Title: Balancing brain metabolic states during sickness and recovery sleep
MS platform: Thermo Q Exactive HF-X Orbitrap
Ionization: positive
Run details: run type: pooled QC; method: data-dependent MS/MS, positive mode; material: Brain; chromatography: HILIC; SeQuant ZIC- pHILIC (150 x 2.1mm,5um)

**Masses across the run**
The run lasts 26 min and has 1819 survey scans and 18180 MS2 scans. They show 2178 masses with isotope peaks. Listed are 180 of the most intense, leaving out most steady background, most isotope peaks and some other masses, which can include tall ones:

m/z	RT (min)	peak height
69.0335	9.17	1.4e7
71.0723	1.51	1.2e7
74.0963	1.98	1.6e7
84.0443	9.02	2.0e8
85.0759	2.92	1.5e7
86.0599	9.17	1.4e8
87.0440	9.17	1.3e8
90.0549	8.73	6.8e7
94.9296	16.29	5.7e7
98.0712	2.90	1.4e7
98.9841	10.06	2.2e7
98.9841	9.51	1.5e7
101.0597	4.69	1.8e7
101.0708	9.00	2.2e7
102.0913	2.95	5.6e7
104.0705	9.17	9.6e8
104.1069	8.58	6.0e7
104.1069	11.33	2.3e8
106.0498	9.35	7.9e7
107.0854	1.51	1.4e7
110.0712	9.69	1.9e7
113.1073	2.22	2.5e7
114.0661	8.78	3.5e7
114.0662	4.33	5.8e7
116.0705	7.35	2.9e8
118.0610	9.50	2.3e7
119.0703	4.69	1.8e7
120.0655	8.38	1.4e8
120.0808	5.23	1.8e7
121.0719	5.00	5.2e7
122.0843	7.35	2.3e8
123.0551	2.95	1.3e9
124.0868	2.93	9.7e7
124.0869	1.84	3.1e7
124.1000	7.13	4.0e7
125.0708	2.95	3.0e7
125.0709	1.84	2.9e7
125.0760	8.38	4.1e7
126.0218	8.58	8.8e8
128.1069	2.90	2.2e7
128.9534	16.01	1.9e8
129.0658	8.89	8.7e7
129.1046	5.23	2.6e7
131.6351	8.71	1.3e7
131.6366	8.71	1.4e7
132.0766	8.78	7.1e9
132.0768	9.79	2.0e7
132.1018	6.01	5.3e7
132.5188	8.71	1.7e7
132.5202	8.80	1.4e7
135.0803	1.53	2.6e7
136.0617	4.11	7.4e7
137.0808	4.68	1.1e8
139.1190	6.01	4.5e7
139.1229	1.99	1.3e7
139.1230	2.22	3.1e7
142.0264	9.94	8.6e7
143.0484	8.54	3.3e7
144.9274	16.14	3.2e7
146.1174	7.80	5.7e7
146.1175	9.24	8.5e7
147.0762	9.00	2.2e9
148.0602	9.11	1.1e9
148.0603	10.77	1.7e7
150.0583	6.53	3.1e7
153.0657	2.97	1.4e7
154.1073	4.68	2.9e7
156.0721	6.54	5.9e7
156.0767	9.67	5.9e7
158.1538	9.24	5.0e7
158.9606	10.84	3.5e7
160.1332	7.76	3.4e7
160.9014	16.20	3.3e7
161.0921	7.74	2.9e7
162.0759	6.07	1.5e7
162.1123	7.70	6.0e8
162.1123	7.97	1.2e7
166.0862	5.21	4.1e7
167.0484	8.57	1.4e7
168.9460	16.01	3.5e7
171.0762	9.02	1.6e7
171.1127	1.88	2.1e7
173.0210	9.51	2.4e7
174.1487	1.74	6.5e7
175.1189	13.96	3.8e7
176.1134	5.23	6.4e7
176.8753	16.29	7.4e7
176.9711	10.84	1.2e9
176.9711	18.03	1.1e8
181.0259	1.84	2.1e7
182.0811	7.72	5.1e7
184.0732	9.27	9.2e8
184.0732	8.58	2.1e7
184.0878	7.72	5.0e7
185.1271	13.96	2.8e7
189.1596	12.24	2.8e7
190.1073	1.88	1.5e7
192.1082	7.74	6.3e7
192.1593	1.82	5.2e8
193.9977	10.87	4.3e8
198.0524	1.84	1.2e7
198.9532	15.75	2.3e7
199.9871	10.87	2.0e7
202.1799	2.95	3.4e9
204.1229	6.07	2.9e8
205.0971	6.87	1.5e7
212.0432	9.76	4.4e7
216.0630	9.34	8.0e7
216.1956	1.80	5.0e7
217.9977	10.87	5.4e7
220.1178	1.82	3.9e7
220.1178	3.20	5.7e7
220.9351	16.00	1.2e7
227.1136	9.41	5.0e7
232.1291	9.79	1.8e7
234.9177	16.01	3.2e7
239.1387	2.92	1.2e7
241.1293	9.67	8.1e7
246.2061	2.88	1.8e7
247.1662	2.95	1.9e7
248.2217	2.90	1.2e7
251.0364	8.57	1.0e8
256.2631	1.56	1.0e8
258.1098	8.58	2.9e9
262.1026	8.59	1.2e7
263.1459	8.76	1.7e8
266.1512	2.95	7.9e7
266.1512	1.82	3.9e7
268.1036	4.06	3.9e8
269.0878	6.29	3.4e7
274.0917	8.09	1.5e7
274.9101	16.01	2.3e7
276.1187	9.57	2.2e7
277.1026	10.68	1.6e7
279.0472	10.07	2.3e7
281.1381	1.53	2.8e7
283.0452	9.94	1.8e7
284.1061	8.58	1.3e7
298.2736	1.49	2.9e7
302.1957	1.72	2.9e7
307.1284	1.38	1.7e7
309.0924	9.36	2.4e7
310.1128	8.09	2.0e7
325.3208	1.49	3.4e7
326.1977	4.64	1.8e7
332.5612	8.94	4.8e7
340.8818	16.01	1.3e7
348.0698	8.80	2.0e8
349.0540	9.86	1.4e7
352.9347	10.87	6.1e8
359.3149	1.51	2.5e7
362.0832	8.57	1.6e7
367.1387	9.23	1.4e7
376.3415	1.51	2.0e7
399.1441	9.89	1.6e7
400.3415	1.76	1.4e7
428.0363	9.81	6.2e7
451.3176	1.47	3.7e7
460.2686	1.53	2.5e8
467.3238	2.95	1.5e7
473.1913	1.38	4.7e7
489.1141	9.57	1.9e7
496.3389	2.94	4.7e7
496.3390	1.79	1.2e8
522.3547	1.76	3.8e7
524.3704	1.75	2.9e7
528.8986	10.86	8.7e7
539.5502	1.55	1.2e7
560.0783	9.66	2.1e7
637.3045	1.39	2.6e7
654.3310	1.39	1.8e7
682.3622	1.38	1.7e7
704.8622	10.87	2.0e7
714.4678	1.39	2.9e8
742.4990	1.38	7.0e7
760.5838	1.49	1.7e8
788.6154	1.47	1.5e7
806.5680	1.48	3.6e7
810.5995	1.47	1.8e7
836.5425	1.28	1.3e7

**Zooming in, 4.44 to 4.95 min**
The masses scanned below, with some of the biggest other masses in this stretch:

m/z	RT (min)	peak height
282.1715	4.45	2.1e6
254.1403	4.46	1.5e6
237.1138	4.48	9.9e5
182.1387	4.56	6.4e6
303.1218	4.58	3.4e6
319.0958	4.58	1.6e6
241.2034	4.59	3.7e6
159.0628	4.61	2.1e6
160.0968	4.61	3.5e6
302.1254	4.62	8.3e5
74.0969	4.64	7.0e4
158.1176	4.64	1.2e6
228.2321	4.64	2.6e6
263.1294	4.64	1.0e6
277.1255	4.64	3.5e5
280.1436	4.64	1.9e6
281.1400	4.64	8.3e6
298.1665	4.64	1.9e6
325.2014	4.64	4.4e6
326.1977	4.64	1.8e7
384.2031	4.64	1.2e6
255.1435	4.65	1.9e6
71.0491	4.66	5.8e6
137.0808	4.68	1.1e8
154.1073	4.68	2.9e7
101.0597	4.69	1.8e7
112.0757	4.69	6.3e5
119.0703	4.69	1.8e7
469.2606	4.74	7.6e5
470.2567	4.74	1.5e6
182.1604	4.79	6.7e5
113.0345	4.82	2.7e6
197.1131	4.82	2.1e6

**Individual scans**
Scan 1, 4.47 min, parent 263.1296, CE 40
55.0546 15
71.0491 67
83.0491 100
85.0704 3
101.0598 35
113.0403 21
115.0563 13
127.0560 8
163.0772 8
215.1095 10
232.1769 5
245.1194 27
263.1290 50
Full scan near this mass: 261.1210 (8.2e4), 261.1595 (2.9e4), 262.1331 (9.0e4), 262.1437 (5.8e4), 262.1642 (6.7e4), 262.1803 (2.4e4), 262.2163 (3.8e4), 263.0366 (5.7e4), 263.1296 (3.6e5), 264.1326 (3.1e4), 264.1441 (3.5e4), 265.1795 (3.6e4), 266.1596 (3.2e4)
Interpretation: Neutral losses: H2O to 245.1194. Low-mass fragments fit 101.0598 C5H9O2+, 83.0491 C5H7O+, 71.0491 C4H7O+, 55.0546 C4H7+.

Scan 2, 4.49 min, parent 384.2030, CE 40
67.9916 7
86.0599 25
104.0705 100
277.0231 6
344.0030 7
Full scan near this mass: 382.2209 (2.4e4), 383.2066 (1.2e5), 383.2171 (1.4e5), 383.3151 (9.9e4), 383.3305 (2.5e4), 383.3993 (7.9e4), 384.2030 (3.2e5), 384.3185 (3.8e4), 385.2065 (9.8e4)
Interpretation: Low-mass fragments fit 104.0705 C4H10NO2+, 86.0599 C4H8NO+.

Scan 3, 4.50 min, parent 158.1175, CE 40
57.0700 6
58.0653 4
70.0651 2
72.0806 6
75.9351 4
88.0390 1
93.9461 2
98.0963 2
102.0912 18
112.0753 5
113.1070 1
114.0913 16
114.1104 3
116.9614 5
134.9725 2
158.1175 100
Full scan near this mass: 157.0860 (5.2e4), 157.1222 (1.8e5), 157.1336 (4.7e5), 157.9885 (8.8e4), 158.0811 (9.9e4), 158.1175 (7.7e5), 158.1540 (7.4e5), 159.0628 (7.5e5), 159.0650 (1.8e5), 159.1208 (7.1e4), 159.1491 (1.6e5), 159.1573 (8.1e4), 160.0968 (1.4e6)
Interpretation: Ion C8H16NO2+, likely [M+H]+ of C8H15NO2; structure open. The spectrum may be mixed.
Peaks: 57.0700 C4H9+; 58.0653 C3H8N+; 70.0651 C4H8N+ (loss of C4H8O2); 72.0806 C4H10N+ (loss of C4H6O2); 88.0390 C3H6NO2+ (loss of C5H10); 98.0963 C6H12N+ (loss of C2H4O2); 102.0912 C5H12NO+ (loss of C3H4O); 112.0753 C6H10NO+ (loss of C2H6O); 114.0913 C6H12NO+ (loss of C2H4O); 158.1175 C8H16NO2+ (precursor)

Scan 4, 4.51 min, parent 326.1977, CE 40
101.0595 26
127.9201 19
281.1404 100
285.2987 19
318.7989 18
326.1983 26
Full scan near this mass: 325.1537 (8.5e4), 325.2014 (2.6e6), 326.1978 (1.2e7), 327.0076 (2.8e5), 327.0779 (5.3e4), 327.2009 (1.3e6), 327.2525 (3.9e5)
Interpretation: Neutral losses: C2H7N to 281.1404. Low-mass fragments fit 101.0595 C5H9O2+.

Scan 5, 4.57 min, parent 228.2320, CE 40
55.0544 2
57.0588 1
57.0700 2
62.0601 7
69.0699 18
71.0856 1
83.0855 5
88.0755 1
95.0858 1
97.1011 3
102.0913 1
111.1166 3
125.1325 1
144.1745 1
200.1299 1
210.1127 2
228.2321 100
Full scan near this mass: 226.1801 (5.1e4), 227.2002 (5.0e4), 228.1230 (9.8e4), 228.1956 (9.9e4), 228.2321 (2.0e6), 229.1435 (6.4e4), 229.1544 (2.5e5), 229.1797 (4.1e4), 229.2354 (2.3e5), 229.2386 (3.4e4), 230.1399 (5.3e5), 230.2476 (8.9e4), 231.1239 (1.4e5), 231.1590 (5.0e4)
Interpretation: Ion C14H30NO+, likely [M+H]+ of C14H29NO; structure open.
Peaks: 55.0544 C4H7+; 57.0700 C4H9+; 62.0601 C2H8NO+; 69.0699 C5H9+; 83.0855 C6H11+; 88.0755 C4H10NO+; 95.0858 C7H11+; 97.1011 C7H13+; 111.1166 C8H15+; 125.1325 C9H17+; 144.1745 C9H22N+ (loss of C5H8O); 228.2321 C14H30NO+ (precursor)

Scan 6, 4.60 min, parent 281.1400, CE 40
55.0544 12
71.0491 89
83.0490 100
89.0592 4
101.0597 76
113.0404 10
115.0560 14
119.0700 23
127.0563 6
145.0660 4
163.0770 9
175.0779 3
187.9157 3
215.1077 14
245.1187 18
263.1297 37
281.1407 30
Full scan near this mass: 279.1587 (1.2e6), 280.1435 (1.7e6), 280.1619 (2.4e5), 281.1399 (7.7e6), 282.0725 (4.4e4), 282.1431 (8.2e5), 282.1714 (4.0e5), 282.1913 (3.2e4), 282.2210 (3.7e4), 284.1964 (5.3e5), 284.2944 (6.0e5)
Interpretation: Neutral losses: H2O to 263.1297, 2 H2O to 245.1187. Low-mass fragments fit 119.0700 C5H11O3+, 101.0597 C5H9O2+, 83.0490 C5H7O+, 71.0491 C4H7O+, 55.0544 C4H7+.

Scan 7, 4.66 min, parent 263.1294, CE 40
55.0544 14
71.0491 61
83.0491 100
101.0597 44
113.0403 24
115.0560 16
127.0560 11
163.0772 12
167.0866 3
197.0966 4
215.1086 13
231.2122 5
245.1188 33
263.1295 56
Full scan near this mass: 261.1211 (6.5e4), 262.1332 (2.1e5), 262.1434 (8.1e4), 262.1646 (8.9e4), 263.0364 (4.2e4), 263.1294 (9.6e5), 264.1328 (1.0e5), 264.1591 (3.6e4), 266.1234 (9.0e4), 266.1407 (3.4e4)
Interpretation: Neutral losses: H2O to 245.1188. Low-mass fragments fit 101.0597 C5H9O2+, 83.0491 C5H7O+, 71.0491 C4H7O+, 55.0544 C4H7+.

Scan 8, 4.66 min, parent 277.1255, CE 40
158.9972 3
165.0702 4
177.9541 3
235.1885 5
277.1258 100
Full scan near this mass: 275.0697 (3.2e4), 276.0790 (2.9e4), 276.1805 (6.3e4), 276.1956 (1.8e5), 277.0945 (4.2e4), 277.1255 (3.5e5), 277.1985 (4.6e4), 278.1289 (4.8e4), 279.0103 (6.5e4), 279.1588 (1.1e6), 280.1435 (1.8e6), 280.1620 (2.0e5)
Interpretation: Ion formula probably C10H22NaO7+. This ion alone may not settle the call.

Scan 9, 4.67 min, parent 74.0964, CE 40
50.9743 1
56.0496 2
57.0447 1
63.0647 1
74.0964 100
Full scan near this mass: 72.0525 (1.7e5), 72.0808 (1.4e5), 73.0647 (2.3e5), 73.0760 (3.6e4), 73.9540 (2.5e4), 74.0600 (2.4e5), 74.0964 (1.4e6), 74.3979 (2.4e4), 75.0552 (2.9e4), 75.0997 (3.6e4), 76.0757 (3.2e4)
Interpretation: Ion formula C4H12N+; adduct and structure open.

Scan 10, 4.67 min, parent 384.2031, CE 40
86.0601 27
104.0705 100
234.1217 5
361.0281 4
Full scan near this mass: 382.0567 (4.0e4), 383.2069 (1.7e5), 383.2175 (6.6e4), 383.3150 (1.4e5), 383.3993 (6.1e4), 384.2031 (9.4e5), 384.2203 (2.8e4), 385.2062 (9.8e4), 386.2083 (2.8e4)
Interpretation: Low-mass fragments fit 104.0705 C4H10NO2+, 86.0601 C4H8NO+.

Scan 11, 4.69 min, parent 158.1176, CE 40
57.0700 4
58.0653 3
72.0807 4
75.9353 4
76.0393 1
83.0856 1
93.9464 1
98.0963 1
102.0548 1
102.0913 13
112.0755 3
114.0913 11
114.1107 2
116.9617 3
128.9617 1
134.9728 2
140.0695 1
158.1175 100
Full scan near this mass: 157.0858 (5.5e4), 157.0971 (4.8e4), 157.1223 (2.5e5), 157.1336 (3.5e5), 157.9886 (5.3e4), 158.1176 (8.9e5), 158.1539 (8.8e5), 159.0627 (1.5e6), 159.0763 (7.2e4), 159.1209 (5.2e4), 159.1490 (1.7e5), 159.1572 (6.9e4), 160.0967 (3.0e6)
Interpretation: Ion formula C8H16NO2+; adduct and structure open.
Peaks: 57.0700 C4H9+; 58.0653 C3H8N+; 72.0807 C4H10N+ (loss of C4H6O2); 76.0393 C2H6NO2+ (loss of C6H10); 83.0856 C6H11+ (loss of C2H5NO2); 98.0963 C6H12N+ (loss of C2H4O2); 102.0548 C4H8NO2+ (loss of C4H8); 102.0913 C5H12NO+ (loss of C3H4O); 112.0755 C6H10NO+ (loss of C2H6O); 114.0913 C6H12NO+ (loss of C2H4O); 158.1175 C8H16NO2+ (precursor)

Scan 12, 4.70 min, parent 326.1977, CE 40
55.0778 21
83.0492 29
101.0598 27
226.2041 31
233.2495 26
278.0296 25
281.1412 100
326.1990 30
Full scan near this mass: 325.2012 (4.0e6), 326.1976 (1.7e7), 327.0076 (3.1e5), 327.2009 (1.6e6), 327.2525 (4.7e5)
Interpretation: Low-mass fragments fit 101.0598 C5H9O2+, 83.0492 C5H7O+.

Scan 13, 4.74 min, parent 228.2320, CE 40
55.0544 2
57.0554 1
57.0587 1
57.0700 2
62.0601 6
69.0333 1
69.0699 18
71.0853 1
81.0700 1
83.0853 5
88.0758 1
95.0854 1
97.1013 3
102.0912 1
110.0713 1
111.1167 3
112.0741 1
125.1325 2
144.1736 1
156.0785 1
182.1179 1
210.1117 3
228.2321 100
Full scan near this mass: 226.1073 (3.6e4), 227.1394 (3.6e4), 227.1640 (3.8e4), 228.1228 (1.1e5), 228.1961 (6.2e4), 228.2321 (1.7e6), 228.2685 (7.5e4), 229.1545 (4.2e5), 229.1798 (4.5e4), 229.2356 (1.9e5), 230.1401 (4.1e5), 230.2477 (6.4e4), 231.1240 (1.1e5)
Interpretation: Ion C14H30NO+, likely [M+H]+ of C14H29NO; structure open.
Peaks: 55.0544 C4H7+; 57.0700 C4H9+; 62.0601 C2H8NO+; 69.0333 C4H5O+; 69.0699 C5H9+; 71.0853 C5H11+; 83.0853 C6H11+; 88.0758 C4H10NO+; 95.0854 C7H11+; 97.1013 C7H13+; 111.1167 C8H15+; 125.1325 C9H17+; 228.2321 C14H30NO+ (precursor)

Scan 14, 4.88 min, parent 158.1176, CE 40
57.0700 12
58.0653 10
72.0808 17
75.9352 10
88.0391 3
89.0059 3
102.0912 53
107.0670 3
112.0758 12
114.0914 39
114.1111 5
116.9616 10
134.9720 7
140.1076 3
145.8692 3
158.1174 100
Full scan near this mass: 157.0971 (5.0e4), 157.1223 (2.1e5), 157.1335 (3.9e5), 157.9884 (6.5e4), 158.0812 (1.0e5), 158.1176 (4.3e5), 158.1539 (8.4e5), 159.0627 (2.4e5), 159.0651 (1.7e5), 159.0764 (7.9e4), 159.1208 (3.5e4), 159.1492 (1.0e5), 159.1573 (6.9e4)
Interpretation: Ion formula C8H16NO2+; adduct and structure open.
Peaks: 57.0700 C4H9+; 58.0653 C3H8N+; 72.0808 C4H10N+ (loss of C4H6O2); 88.0391 C3H6NO2+ (loss of C5H10); 102.0912 C5H12NO+ (loss of C3H4O); 112.0758 C6H10NO+ (loss of C2H6O); 114.0914 C6H12NO+ (loss of C2H4O); 140.1076 C8H14NO+ (loss of H2O); 158.1174 C8H16NO2+ (precursor)

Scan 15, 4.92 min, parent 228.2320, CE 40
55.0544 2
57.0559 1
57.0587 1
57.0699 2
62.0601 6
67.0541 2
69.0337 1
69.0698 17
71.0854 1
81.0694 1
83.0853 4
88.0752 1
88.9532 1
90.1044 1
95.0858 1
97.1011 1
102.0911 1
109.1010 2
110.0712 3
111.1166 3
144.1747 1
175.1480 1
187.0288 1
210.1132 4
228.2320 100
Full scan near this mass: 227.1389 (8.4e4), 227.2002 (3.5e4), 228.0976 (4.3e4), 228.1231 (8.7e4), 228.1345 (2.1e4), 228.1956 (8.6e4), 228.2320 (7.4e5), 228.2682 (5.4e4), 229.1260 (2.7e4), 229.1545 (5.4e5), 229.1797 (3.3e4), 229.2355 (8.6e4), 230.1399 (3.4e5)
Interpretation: Ion C14H30NO+, likely [M+H]+ of C14H29NO; structure open.
Peaks: 55.0544 C4H7+; 57.0699 C4H9+; 62.0601 C2H8NO+; 67.0541 C5H7+; 69.0337 C4H5O+; 69.0698 C5H9+; 71.0854 C5H11+; 81.0694 C6H9+; 83.0853 C6H11+; 88.0752 C4H10NO+; 95.0858 C7H11+; 97.1011 C7H13+; 102.0911 C5H12NO+; 109.1010 C8H13+; 111.1166 C8H15+; 144.1747 C9H22N+ (loss of C5H8O); 228.2320 C14H30NO+ (precursor)

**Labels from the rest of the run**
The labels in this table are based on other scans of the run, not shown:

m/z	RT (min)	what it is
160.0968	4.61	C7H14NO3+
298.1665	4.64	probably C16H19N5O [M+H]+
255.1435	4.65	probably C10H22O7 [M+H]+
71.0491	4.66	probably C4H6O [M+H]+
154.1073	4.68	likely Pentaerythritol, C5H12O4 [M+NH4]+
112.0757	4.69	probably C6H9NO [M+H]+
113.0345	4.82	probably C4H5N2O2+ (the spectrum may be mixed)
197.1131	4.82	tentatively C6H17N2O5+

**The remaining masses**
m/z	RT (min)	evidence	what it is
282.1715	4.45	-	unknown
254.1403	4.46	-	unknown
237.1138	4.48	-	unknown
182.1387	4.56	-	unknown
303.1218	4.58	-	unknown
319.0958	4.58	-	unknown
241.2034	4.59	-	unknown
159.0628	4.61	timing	probably [M+Na]+ of the molecule that gives 154.1073 (likely Pentaerythritol)
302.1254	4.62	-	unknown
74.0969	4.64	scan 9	probably C4H12N+
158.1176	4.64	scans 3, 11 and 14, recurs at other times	probably C8H15NO2 [M+H]+ (the spectrum may be mixed) (perhaps background, or a peak's tail)
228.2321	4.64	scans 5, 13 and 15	probably C14H29NO [M+H]+
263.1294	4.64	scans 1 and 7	unknown
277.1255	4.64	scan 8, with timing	probably [M+Na]+ of the molecule that gives 255.1435 (C10H22O7)
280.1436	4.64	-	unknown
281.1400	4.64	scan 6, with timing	probably [M+H-NH3]+ of the molecule that gives 298.1665 (C16H19N5O)
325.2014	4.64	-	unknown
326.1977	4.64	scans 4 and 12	unknown
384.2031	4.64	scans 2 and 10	unknown
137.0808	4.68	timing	probably [M+H]+ of the molecule that gives 154.1073 (likely Pentaerythritol)
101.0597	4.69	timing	probably [M+H-2H2O]+ of the molecule that gives 154.1073 (likely Pentaerythritol)
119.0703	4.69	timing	probably [M+H-H2O]+ of the molecule that gives 154.1073 (likely Pentaerythritol)
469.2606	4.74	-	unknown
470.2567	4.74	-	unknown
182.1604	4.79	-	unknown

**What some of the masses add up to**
- At 4.64 min, 2 masses probably come from one molecule, C16H19N5O: 298.1665 [M+H]+ and 281.1400 [M+H-NH3]+.
- At 4.65 min, 2 masses probably come from one molecule, C10H22O7: 255.1435 [M+H]+ and 277.1255 [M+Na]+.
- At 4.68 min, 5 masses probably come from one molecule, likely Pentaerythritol (C5H12O4): 154.1073 [M+NH4]+, 137.0808 [M+H]+, 159.0628 [M+Na]+, 119.0703 [M+H-H2O]+ and 101.0597 [M+H-2H2O]+.